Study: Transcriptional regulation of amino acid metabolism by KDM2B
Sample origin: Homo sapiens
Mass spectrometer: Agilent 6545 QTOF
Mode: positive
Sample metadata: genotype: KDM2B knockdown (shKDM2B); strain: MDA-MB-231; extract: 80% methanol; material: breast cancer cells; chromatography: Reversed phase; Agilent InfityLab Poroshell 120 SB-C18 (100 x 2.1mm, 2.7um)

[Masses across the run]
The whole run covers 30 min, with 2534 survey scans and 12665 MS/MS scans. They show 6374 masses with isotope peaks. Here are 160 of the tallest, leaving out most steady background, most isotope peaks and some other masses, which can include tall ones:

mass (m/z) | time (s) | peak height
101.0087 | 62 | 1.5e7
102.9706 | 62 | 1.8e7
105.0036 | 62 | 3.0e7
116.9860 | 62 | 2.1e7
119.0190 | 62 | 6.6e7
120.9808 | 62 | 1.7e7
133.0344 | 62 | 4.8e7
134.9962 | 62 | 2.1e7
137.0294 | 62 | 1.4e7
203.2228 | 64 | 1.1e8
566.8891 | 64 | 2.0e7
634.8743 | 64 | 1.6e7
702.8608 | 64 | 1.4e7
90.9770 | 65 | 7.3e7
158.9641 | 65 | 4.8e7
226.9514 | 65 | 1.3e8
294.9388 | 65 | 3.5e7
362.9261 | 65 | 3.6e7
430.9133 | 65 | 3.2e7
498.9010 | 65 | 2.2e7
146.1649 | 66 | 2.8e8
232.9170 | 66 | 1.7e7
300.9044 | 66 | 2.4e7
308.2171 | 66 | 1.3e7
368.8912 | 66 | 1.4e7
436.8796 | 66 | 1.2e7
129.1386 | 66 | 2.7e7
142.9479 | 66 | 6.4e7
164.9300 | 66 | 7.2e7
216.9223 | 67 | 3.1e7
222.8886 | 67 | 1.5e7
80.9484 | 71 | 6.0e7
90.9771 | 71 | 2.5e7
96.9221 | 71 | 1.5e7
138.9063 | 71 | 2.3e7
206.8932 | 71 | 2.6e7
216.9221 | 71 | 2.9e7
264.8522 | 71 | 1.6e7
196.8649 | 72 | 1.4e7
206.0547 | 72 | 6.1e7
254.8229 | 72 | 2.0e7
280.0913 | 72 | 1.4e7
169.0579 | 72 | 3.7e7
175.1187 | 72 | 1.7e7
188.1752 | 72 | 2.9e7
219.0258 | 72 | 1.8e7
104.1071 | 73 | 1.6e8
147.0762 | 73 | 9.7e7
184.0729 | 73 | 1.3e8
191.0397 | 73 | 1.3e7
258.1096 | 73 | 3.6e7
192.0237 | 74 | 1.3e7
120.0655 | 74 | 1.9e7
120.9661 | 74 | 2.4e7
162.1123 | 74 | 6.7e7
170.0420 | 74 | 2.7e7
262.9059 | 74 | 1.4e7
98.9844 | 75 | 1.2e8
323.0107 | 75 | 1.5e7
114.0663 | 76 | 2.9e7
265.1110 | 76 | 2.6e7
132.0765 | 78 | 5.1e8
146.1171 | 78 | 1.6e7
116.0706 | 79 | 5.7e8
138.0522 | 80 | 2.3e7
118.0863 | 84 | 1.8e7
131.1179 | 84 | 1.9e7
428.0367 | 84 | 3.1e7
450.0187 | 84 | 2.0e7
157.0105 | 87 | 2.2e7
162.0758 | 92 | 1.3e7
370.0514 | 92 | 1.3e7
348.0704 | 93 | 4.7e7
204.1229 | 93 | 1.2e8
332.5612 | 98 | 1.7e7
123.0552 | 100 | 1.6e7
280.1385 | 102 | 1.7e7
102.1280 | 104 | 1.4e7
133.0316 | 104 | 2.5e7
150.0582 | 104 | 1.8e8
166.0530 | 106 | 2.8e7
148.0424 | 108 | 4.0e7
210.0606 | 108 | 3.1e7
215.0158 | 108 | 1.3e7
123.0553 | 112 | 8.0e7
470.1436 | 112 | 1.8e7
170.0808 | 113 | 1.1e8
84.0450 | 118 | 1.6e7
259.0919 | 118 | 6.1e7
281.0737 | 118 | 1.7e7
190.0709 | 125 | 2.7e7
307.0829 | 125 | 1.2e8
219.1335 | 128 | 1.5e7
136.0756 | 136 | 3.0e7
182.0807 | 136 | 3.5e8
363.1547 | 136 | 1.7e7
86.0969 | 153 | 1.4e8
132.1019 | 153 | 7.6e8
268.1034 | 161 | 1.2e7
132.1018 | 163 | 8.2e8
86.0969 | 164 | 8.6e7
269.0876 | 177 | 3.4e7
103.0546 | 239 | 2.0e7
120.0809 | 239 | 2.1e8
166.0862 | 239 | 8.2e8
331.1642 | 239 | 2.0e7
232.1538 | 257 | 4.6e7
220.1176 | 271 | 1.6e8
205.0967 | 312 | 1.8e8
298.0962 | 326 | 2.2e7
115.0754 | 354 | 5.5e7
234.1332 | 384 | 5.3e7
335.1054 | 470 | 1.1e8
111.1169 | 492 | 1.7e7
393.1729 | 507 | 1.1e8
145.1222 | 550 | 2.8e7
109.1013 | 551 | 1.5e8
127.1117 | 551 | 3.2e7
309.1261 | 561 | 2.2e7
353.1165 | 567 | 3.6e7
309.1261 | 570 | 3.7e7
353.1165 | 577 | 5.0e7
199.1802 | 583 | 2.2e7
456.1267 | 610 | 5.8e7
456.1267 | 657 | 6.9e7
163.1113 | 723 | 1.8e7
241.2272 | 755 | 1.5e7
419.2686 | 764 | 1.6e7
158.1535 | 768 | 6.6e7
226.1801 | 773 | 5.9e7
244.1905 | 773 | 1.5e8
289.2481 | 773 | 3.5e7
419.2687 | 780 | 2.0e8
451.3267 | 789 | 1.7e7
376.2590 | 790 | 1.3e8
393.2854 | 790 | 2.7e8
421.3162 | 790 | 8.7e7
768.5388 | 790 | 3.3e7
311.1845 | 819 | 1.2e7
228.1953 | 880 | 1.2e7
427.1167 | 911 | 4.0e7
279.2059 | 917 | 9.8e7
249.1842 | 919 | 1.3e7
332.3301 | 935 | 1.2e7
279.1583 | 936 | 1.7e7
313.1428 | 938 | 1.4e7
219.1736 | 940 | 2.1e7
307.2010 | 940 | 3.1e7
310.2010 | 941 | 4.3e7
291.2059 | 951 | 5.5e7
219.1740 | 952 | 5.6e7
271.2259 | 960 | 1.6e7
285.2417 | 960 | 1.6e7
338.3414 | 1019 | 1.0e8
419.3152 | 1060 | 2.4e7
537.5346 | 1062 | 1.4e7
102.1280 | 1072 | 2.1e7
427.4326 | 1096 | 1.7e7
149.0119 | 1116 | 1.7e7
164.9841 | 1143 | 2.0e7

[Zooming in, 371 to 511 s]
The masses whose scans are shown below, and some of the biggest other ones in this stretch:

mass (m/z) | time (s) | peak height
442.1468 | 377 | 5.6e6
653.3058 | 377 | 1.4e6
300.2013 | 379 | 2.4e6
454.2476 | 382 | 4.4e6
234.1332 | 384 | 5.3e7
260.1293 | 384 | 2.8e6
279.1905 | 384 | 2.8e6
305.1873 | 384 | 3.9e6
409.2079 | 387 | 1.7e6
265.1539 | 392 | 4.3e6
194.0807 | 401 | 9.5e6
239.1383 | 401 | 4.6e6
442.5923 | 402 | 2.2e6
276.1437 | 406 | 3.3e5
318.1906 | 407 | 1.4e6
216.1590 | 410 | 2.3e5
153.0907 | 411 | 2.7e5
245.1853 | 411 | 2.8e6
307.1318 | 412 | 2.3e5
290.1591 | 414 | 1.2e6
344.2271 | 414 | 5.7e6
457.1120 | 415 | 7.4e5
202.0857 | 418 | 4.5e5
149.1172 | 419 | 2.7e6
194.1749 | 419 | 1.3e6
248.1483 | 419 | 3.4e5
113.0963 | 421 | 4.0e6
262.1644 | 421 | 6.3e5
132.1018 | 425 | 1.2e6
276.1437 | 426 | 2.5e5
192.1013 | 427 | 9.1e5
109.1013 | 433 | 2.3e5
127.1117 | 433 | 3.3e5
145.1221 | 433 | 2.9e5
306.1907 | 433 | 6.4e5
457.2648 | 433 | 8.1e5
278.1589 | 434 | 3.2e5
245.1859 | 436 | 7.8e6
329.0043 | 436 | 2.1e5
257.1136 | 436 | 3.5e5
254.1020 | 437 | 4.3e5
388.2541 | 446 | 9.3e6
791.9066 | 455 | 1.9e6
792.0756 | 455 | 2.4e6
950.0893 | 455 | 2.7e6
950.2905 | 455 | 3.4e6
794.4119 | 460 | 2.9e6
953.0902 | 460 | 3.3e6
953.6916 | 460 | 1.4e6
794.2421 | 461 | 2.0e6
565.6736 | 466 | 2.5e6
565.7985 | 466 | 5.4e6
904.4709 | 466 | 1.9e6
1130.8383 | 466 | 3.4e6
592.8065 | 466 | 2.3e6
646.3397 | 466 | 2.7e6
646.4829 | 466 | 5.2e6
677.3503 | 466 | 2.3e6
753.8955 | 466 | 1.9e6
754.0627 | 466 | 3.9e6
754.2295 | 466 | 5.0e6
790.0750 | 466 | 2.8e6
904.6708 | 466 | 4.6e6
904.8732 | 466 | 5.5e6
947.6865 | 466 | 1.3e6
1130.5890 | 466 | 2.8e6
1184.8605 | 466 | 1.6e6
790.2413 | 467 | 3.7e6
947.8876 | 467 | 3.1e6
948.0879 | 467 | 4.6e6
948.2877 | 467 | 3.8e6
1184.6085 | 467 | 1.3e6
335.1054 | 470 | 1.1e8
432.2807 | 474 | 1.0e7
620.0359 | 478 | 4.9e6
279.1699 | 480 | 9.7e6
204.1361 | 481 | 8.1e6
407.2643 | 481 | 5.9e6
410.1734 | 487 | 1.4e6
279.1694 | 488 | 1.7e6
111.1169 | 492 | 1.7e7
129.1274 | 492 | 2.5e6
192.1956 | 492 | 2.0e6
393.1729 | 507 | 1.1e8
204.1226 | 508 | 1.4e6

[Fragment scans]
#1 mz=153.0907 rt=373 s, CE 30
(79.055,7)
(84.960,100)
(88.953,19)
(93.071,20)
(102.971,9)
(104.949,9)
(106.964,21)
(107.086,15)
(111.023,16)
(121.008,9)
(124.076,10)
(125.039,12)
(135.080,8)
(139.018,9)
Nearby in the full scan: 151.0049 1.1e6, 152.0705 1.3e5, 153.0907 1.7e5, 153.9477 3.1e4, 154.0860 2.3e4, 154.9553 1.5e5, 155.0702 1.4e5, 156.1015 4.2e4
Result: Ion C9H13O2+, likely [M+H]+ of C9H12O2; structure open. Much of the strong signal is not assigned to this ion.

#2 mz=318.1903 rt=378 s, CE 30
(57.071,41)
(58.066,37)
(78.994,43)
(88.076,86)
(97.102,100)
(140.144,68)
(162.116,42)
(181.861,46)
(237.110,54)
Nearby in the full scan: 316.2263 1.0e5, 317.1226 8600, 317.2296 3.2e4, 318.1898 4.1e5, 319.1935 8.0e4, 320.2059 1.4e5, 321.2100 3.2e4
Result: Tentative composition C15H28NO6+. Estimated probability 0.51.
Peak formulas, by exact mass: 57.071: C4H9+; 58.066: C3H8N+; 88.076: C4H10NO+; 97.102: C7H13+; 140.144: C9H18N+
Candidates for C15H24O6 [M+NH4]+, with the chance of each: bis(oxiran-2-ylmethyl) 2,4,4-trimethylhexanedioate, CC(CC(C)(C)CC(=O)OCC1CO1)C(=O)OCC1CO1, p=15%; something else, p=85%

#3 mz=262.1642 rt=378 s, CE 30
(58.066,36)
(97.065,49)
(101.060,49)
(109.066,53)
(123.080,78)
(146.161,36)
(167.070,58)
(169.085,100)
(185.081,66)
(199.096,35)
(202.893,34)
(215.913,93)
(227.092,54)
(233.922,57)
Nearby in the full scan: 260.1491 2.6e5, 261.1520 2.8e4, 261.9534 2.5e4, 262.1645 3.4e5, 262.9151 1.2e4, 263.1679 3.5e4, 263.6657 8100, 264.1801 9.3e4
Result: Ion formula C12H24NO5+; adduct and structure open. A better scan would help confirm this.

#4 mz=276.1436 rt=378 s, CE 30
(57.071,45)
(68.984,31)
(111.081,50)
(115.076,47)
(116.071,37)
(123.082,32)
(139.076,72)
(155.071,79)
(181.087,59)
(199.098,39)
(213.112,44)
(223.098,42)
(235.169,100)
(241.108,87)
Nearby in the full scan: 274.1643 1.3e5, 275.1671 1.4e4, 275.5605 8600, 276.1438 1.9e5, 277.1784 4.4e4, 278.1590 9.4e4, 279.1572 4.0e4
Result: Tentative composition C12H22NO6+. Estimated probability 0.78.
Peak formulas, by exact mass: 57.071: C4H9+; 111.081: C7H11O+; 115.076: C6H11O2+; 123.082: C8H11O+; 139.076: C8H11O2+; 155.071: C8H11O3+; 181.087: C10H13O3+; 241.108: C12H17O5+ loss of H2O + NH3

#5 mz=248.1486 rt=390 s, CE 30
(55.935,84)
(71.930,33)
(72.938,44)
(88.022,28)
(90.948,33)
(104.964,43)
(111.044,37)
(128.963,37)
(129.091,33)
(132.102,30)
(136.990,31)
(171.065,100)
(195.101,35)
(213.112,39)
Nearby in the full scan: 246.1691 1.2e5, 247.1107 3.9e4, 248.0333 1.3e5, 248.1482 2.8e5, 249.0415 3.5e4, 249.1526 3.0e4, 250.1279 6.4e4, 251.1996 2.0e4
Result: Ion formula C11H22NO5+; adduct and structure open.

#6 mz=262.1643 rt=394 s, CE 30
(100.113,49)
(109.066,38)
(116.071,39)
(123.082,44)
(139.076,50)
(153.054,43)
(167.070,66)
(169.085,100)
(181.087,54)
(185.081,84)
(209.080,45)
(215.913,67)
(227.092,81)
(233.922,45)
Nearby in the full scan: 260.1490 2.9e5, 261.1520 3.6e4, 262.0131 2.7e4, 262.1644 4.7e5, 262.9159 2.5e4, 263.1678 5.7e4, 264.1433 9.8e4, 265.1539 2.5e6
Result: Ion formula C12H24NO5+; adduct and structure open.

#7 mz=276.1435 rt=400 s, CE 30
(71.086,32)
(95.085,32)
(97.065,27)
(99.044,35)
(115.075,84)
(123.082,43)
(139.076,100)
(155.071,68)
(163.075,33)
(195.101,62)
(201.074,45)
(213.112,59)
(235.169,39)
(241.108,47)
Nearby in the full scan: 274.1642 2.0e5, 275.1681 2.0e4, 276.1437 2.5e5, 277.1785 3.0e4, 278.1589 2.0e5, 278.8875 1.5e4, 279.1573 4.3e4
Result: Ion C12H22NO6+, likely [M+NH4]+ of C12H18O6; structure open. Estimated probability 0.94.
Peak formulas, by exact mass: 71.086: C5H11+; 95.085: C7H11+; 97.065: C6H9O+; 99.044: C5H7O2+; 115.075: C6H11O2+; 123.082: C8H11O+; 139.076: C8H11O2+; 155.071: C8H11O3+; 163.075: C10H11O2+; 195.101: C11H15O3+; 241.108: C12H17O5+ loss of H2O + NH3

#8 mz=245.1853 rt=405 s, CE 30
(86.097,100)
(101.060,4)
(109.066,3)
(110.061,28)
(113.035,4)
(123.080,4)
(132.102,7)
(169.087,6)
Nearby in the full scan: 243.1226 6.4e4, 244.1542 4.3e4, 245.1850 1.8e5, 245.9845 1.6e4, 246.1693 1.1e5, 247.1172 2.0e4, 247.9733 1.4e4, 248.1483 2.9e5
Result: Ion C12H25N2O3+, likely [M+H]+ of C12H24N2O3; structure open. Estimated probability 0.94.
Peak formulas, by exact mass: 86.097: C5H12N+; 110.061: C6H8NO+; 132.102: C6H14NO2+
Candidates for C12H24N2O3 [M+H]+, with the chance of each: Isoleucylisoleucine, CCC(C)C(N)C(=O)NC(C(=O)O)C(C)CC, p=6%; Leucylleucine, CC(C)CC(N)C(=O)NC(CC(C)C)C(=O)O, p=5%; H-Leu-Ile-OH, CCC(C)C(NC(=O)C(N)CC(C)C)C(=O)O, p=5%; H-Ile-Leu-OH, CCC(C)C(N)C(=O)NC(CC(C)C)C(=O)O, p=4%; something else, p=80%

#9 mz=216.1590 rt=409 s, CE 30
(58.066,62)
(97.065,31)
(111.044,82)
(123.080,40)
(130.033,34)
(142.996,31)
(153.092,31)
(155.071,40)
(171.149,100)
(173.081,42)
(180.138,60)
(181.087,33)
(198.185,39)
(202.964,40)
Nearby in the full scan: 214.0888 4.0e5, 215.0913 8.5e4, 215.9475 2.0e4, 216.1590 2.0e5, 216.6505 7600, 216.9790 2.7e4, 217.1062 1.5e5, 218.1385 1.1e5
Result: Tentative composition C11H22NO3+. Estimated probability 0.82.
Peak formulas, by exact mass: 97.065: C6H9O+; 111.044: C6H7O2+; 123.080: C8H11O+; 153.092: C9H13O2+; 180.138: C11H18NO+ loss of 2 H2O

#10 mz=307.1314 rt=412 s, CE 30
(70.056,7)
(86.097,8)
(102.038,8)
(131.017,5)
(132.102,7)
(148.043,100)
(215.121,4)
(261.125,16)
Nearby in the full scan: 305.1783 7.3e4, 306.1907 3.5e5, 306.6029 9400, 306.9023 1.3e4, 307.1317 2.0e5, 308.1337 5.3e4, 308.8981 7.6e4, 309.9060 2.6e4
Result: Ion C12H23N2O5S+, likely [M+H]+ of C12H22N2O5S; structure open. Estimated probability 0.99. Class: Carboxylic acids and derivatives.
Peak formulas, by exact mass: 86.097: C5H12N+; 102.038: C4H8NS+; 131.017: C5H7O2S+; 132.102: C6H14NO2+; 148.043: C5H10NO2S+

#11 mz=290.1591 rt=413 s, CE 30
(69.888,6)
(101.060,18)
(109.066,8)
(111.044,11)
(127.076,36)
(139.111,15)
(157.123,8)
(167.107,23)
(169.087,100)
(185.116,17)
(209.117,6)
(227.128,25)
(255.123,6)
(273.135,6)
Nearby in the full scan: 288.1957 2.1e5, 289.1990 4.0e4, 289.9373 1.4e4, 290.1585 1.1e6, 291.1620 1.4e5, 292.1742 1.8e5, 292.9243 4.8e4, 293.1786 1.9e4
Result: Ion C13H24NO6+, likely [M+NH4]+ of C13H20O6; structure open. Estimated probability 0.92.
Peak formulas, by exact mass: 101.060: C5H9O2+; 109.066: C7H9O+; 111.044: C6H7O2+; 127.076: C7H11O2+; 157.123: C9H17O2+; 167.107: C10H15O2+; 169.087: C9H13O3+; 227.128: C12H19O4+ loss of CH5NO2; 255.123: C13H19O5+ loss of H2O + NH3
Candidates for C13H20O6 [M+NH4]+, with the chance of each: 6,8-dioxotridecanedioic acid, O=C(O)CCCCC(=O)CC(=O)CCCCC(=O)O, p=5%; CCC1CC(=O)OC(C)CC(=O)OC(C)CC(=O)O1, p=3%; CC(C)(CC(=O)CC(=O)CC(C)(C)C(=O)O)C(=O)O (in silico), p=3%; something else, p=89%

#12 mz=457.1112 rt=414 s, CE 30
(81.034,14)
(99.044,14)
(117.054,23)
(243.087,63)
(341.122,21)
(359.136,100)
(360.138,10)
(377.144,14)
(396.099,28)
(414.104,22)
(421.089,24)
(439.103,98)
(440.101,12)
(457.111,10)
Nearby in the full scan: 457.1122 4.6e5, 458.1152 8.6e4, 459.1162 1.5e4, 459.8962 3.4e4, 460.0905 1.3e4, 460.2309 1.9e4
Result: [M+H]+, C17H21N4O9P, Cc1cc2nc3c(=O)[nH]c(=O)nc-3n(CC(O)C(O)C(O)COP(=O)(O)O)c2cc1C, flavin mononucleotide [level 2].
Peak formulas, by exact mass: 81.034: C5H5O+; 99.044: C5H7O2+; 117.054: C5H9O3+; 359.136: C17H19N4O5+ loss of H3PO4; 439.103: C17H20N4O8P+ loss of H2O; 457.111: C17H22N4O9P+ precursor

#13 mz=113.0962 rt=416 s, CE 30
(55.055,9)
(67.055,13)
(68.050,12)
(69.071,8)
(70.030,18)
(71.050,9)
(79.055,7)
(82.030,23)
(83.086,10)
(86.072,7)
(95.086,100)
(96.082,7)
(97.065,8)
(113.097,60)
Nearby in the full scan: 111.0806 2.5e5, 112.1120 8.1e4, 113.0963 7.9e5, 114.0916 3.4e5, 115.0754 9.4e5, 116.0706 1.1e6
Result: Ion C7H13O+, likely [M+H]+ of C7H12O; structure open. Estimated probability 0.97.
Peak formulas, by exact mass: 55.055: C4H7+ loss of C3H6O; 67.055: C5H7+ loss of C2H6O; 69.071: C5H9+ loss of C2H4O; 71.050: C4H7O+ loss of C3H6; 79.055: C6H7+; 83.086: C6H11+ loss of CH2O; 95.086: C7H11+ loss of H2O; 97.065: C6H9O+ loss of CH4; 113.097: C7H13O+ precursor
Candidates for C7H12O [M+H]+, with the chance of each: 2-methylcyclohexanone, CC1CCCCC1=O, p=31%; Cyclohexanecarboxaldehyde, O=CC1CCCCC1, p=9%; something else, p=60%

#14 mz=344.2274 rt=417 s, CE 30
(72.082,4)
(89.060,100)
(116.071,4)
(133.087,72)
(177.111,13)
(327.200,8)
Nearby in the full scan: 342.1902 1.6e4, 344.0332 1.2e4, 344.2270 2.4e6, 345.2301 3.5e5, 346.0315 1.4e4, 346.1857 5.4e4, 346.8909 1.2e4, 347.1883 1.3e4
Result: Best structure, with high confidence: heptaethylene glycol, OCCOCCOCCOCCOCCOCCOCCO (C14H30O8, [M+NH4]+). Estimated probability 0.96. Class: Organooxygen compounds.
Peak formulas, by exact mass: 89.060: C4H9O2+; 133.087: C6H13O3+
Candidates for C14H30O8 [M+NH4]+, with the chance of each: heptaethylene glycol, OCCOCCOCCOCCOCCOCCOCCO, p=96%; something else, p=4%

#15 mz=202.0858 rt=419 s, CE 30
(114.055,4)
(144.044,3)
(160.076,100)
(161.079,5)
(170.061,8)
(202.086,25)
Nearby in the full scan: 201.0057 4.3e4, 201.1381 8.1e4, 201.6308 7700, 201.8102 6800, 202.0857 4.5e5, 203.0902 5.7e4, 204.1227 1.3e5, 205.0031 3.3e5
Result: Ion formula C12H12NO2+; adduct and structure open. Estimated probability 0.99.
Peak formulas, by exact mass: 160.076: C10H10NO+ loss of C2H2O; 170.061: C11H8NO+ loss of CH4O; 202.086: C12H12NO2+ precursor

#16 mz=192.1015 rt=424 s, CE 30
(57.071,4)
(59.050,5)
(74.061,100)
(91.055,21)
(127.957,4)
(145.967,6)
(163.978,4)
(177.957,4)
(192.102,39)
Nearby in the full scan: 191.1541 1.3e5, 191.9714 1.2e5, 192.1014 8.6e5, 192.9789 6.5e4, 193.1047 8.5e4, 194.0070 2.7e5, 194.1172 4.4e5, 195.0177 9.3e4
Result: Ion formula C11H14NO2+; adduct and structure open. Estimated probability 0.99. Class: Benzene and substituted derivatives.
Peak formulas, by exact mass: 57.071: C4H9+; 59.050: C3H7O+; 74.061: C3H8NO+; 91.055: C7H7+; 192.102: C11H14NO2+ precursor

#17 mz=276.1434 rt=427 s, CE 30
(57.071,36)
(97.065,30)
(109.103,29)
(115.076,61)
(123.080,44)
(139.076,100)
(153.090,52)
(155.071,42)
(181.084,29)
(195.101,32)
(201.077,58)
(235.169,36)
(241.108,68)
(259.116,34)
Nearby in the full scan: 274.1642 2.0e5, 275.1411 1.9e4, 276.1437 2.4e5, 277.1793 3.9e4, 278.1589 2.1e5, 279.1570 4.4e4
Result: Ion C12H22NO6+, likely [M+NH4]+ of C12H18O6; structure open. Estimated probability 0.95.
Peak formulas, by exact mass: 57.071: C4H9+; 97.065: C6H9O+; 109.103: C8H13+; 115.076: C6H11O2+; 123.080: C8H11O+; 139.076: C8H11O2+; 155.071: C8H11O3+; 195.101: C11H15O3+; 201.077: C9H13O5+ loss of C3H9NO; 241.108: C12H17O5+ loss of H2O + NH3

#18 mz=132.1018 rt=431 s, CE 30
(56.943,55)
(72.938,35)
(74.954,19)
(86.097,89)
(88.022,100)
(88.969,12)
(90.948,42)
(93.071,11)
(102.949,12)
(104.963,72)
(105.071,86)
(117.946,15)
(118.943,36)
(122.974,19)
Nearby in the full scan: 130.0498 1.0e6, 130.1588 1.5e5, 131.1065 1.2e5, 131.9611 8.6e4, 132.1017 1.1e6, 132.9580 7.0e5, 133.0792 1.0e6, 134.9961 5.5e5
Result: Ion formula C6H14NO2+; adduct and structure open. Much of the strong signal is not assigned to this ion.

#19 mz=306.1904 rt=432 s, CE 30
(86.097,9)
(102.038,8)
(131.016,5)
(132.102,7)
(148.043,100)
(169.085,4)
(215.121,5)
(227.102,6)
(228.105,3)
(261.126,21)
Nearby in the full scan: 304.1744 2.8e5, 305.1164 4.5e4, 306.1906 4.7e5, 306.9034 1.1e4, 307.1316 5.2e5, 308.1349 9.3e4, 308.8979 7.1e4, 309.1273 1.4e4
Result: Tentative composition C14H28NO6+. A better scan would help confirm this. Much of the strong signal is not assigned to this ion.

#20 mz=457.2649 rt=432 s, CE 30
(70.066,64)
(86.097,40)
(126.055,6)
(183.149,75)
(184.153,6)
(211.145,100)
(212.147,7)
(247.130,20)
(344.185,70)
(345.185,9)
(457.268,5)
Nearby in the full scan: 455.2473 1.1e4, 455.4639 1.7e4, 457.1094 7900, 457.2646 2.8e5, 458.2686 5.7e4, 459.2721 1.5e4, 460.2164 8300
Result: Ion C21H37N4O7+, likely [M+H]+ of C21H36N4O7; structure open. Estimated probability 1.00.
Peak formulas, by exact mass: 70.066: C4H8N+; 86.097: C5H12N+; 126.055: C6H8NO2+; 183.149: C10H19N2O+; 211.145: C11H19N2O2+; 247.130: C10H19N2O5+; 457.268: C21H37N4O7+ precursor

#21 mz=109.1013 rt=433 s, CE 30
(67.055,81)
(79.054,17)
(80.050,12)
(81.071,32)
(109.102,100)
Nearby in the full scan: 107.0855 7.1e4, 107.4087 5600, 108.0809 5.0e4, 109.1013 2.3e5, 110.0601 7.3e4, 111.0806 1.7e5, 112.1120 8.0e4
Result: Ion formula C8H13+; adduct and structure open. A better scan would help confirm this. Estimated probability 0.98.
Peak formulas, by exact mass: 67.055: C5H7+ loss of C3H6; 79.054: C6H7+ loss of C2H6; 81.071: C6H9+ loss of C2H4; 109.102: C8H13+ precursor

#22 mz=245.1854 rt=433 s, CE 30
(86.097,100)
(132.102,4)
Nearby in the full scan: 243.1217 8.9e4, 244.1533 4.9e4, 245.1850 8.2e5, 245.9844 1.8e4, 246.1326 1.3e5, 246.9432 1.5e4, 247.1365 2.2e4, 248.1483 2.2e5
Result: Ion C12H25N2O3+, likely [M+H]+ of C12H24N2O3; structure open. Estimated probability 1.00. Class: Carboxylic acids and derivatives.
Peak formulas, by exact mass: 86.097: C5H12N+; 132.102: C6H14NO2+
Candidates for C12H24N2O3 [M+H]+, with the chance of each: Isoleucylisoleucine, CCC(C)C(N)C(=O)NC(C(=O)O)C(C)CC, p=6%; Leucylleucine, CC(C)CC(N)C(=O)NC(CC(C)C)C(=O)O, p=5%; H-Leu-Ile-OH, CCC(C)C(NC(=O)C(N)CC(C)C)C(=O)O, p=5%; H-Ile-Leu-OH, CCC(C)C(N)C(=O)NC(CC(C)C)C(=O)O, p=4%; something else, p=80%

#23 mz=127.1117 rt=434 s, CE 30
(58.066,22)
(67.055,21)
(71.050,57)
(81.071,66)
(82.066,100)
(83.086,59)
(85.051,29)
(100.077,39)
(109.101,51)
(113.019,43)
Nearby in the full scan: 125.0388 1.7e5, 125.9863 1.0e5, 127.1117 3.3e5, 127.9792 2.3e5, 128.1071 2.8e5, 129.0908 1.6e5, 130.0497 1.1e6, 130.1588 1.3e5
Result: Ion C8H15O+, likely [M+H]+ of C8H14O; structure open. Estimated probability 0.78.
Peak formulas, by exact mass: 67.055: C5H7+ loss of C3H8O; 71.050: C4H7O+ loss of C4H8; 81.071: C6H9+ loss of C2H6O; 83.086: C6H11+ loss of C2H4O; 109.101: C8H13+ loss of H2O
Candidates for C8H14O [M+H]+, with the chance of each: 5-Octenal, CCC=CCCCC=O, p=17%; 2-cyclohexylacetaldehyde, O=CCC1CCCCC1, p=8%; 1-Cyclohexylethanone, CC(=O)C1CCCCC1, p=5%; something else, p=70%

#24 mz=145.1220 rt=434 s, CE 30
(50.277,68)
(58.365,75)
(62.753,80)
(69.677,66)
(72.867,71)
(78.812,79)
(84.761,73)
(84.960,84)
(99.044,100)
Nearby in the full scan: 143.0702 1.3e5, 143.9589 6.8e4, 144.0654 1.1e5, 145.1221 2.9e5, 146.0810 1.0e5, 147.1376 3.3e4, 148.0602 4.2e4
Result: Ion formula C8H17O2+; adduct and structure open. A better scan would help confirm this. Much of the strong signal is not assigned to this ion.

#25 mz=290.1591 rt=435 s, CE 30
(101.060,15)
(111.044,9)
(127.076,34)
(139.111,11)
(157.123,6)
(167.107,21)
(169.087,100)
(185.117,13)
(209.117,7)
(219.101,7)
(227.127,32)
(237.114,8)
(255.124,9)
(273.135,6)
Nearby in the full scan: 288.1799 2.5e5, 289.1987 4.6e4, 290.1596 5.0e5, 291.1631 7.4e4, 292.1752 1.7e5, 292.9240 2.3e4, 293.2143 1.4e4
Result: Ion C13H24NO6+, likely [M+NH4]+ of C13H20O6; structure open. Estimated probability 0.90.
Peak formulas, by exact mass: 101.060: C5H9O2+; 111.044: C6H7O2+; 127.076: C7H11O2+; 139.111: C9H15O+; 157.123: C9H17O2+; 167.107: C10H15O2+; 169.087: C9H13O3+; 209.117: C12H17O3+; 237.114: C13H17O4+ loss of 2 H2O + NH3; 255.124: C13H19O5+ loss of H2O + NH3; 273.135: C13H21O6+ loss of NH3
Candidates for C13H20O6 [M+NH4]+, with the chance of each: 6,8-dioxotridecanedioic acid, O=C(O)CCCCC(=O)CC(=O)CCCCC(=O)O, p=5%; CCC1CC(=O)OC(C)CC(=O)OC(C)CC(=O)O1, p=3%; CC(C)(CC(=O)CC(=O)CC(C)(C)C(=O)O)C(=O)O (in silico), p=3%; something else, p=89%

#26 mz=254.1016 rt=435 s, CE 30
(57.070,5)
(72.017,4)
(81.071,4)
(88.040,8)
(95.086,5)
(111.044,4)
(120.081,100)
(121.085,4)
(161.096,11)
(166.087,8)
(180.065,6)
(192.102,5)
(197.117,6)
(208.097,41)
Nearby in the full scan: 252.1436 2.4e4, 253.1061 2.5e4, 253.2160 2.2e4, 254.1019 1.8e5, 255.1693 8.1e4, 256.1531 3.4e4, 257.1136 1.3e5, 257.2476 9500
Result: Ion C12H16NO5+, likely [M+H]+ of C12H15NO5; structure open. Estimated probability 0.97. Class: Carboxylic acids and derivatives.
Peak formulas, by exact mass: 57.070: C4H9+; 88.040: C3H6NO2+; 95.086: C7H11+; 120.081: C8H10N+; 161.096: C11H13O+ loss of CH3NO4; 166.087: C9H12NO2+ loss of C3H4O3; 192.102: C11H14NO2+ loss of CH2O3; 208.097: C11H14NO3+ loss of CH2O2
Candidates for C12H15NO5 [M+H]+, with the chance of each: O=C(NC(Cc1ccccc1)C(=O)O)C(O)CO (in silico), p=14%; something else, p=86%

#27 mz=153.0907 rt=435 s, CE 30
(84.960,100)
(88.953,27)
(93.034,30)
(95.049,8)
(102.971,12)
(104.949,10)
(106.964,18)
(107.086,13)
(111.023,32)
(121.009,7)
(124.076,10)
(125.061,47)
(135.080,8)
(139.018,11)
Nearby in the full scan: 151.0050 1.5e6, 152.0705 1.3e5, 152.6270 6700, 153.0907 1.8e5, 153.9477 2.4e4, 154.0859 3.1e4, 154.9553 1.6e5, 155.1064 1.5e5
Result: Ion C9H13O2+, likely [M+H]+ of C9H12O2; structure open. Much of the strong signal is not assigned to this ion.

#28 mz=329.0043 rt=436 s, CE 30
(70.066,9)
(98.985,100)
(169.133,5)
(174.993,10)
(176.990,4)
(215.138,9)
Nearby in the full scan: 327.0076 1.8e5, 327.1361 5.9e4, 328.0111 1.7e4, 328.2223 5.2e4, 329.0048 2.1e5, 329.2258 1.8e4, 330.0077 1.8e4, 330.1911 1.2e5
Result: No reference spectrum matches. Tentative formulas, best first: C6H11N4O8P2+, score 0.11. Small ions: 70.066 C4H8N+.

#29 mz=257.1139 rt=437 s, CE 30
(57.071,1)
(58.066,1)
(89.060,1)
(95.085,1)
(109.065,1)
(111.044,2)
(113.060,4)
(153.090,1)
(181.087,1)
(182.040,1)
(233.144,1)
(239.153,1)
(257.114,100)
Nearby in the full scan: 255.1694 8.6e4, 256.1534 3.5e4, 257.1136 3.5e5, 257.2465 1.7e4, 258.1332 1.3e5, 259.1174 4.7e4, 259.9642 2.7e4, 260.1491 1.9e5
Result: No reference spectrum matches. No formula scored well. Small ions: 113.060 C6H9O2+, 111.044 C6H7O2+, 95.085 C7H11+, 89.060 C4H9O2+, 58.066 C3H8N+.

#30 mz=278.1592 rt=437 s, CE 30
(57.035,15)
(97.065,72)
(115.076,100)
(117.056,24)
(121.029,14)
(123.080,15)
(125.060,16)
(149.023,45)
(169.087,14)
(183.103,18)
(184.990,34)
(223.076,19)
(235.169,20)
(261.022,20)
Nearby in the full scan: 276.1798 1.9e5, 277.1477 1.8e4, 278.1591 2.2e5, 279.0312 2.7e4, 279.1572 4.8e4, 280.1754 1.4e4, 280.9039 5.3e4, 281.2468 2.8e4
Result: Tentative composition C12H24NO6+. Estimated probability 0.80.
Peak formulas, by exact mass: 57.035: C3H5O+; 97.065: C6H9O+; 115.076: C6H11O2+; 117.056: C5H9O3+; 121.029: C7H5O2+; 123.080: C8H11O+; 125.060: C7H9O2+; 149.023: C8H5O3+; 169.087: C9H13O3+; 183.103: C10H15O3+

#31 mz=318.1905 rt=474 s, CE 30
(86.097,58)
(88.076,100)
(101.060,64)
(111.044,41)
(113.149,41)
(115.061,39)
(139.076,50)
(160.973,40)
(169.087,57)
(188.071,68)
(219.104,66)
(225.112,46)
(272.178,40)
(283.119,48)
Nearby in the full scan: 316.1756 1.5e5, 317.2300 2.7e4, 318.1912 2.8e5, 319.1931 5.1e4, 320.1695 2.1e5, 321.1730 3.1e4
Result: Tentative composition C15H28NO6+. A better scan would help confirm this. Estimated probability 0.78.
Peak formulas, by exact mass: 86.097: C5H12N+; 88.076: C4H10NO+; 101.060: C5H9O2+; 111.044: C6H7O2+; 139.076: C8H11O2+; 169.087: C9H13O3+; 225.112: C12H17O4+

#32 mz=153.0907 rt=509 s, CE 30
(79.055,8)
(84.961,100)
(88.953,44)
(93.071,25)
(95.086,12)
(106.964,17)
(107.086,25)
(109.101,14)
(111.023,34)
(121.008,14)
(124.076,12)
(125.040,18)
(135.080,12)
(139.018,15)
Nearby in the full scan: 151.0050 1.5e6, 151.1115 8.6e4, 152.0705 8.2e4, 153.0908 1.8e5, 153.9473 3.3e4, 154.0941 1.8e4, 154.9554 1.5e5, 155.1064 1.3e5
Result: Ion C9H13O2+, likely [M+H]+ of C9H12O2; structure open. Much of the strong signal is not assigned to this ion.

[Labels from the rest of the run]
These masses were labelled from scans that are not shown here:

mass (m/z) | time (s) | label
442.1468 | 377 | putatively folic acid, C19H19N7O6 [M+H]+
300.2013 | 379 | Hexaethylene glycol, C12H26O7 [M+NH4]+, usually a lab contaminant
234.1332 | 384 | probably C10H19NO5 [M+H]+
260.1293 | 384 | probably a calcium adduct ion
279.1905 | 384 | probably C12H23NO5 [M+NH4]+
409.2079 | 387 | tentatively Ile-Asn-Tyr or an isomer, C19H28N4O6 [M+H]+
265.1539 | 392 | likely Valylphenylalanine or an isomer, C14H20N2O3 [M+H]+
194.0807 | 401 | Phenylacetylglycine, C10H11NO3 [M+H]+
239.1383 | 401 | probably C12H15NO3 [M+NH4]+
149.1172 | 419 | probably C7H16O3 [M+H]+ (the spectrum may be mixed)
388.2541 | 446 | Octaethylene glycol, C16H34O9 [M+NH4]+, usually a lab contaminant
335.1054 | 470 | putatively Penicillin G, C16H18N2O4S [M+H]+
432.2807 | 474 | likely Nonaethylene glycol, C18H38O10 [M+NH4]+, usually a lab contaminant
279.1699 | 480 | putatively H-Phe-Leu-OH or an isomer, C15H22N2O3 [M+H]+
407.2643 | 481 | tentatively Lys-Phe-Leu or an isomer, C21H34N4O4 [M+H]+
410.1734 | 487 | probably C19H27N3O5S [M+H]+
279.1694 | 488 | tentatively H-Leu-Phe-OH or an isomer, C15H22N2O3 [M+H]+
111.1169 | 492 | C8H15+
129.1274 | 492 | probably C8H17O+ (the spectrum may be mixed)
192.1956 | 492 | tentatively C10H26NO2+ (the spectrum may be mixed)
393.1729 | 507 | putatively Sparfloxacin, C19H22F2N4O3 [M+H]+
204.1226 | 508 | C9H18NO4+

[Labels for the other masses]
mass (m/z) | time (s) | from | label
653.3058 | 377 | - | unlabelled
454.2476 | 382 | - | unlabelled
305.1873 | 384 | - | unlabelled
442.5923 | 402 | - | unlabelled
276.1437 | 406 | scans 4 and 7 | probably C12H18O6 [M+NH4]+
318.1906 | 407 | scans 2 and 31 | tentatively C15H28NO6+
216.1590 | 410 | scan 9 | tentatively C11H22NO3+
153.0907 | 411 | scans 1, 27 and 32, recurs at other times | probably C9H12O2 [M+H]+ (the spectrum may be mixed) (perhaps background, or a peak's tail)
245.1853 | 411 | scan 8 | probably C12H24N2O3 [M+H]+
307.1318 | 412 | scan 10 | probably C12H22N2O5S [M+H]+
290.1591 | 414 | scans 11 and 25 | probably C13H20O6 [M+NH4]+
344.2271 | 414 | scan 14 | heptaethylene glycol, C14H30O8 [M+NH4]+, usually a lab contaminant
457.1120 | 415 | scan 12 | putatively flavin mononucleotide, C17H21N4O9P [M+H]+
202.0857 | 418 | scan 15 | C12H12NO2+
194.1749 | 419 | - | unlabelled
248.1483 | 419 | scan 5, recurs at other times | probably C11H22NO5+ (perhaps background, or a peak's tail)
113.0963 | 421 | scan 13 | probably C7H12O [M+H]+
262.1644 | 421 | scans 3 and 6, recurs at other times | probably C12H24NO5+ (perhaps background, or a peak's tail)
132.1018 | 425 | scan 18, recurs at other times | probably C6H14NO2+ (the spectrum may be mixed) (perhaps background, or a peak's tail)
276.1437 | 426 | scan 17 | probably C12H18O6 [M+NH4]+
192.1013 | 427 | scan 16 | C11H14NO2+
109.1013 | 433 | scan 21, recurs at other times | probably C8H13+ (perhaps background, or a peak's tail)
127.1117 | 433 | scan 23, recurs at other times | probably C8H14O [M+H]+ (perhaps background, or a peak's tail)
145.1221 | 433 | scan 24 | probably C8H17O2+ (the spectrum may be mixed)
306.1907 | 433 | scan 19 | tentatively C14H28NO6+ (the spectrum may be mixed)
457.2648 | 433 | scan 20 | probably C21H36N4O7 [M+H]+
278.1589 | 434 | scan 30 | tentatively C12H24NO6+
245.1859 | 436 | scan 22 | probably C12H24N2O3 [M+H]+
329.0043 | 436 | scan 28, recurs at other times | unlabelled (perhaps background, or a peak's tail)
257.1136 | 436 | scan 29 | unlabelled
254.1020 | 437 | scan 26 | probably C12H15NO5 [M+H]+
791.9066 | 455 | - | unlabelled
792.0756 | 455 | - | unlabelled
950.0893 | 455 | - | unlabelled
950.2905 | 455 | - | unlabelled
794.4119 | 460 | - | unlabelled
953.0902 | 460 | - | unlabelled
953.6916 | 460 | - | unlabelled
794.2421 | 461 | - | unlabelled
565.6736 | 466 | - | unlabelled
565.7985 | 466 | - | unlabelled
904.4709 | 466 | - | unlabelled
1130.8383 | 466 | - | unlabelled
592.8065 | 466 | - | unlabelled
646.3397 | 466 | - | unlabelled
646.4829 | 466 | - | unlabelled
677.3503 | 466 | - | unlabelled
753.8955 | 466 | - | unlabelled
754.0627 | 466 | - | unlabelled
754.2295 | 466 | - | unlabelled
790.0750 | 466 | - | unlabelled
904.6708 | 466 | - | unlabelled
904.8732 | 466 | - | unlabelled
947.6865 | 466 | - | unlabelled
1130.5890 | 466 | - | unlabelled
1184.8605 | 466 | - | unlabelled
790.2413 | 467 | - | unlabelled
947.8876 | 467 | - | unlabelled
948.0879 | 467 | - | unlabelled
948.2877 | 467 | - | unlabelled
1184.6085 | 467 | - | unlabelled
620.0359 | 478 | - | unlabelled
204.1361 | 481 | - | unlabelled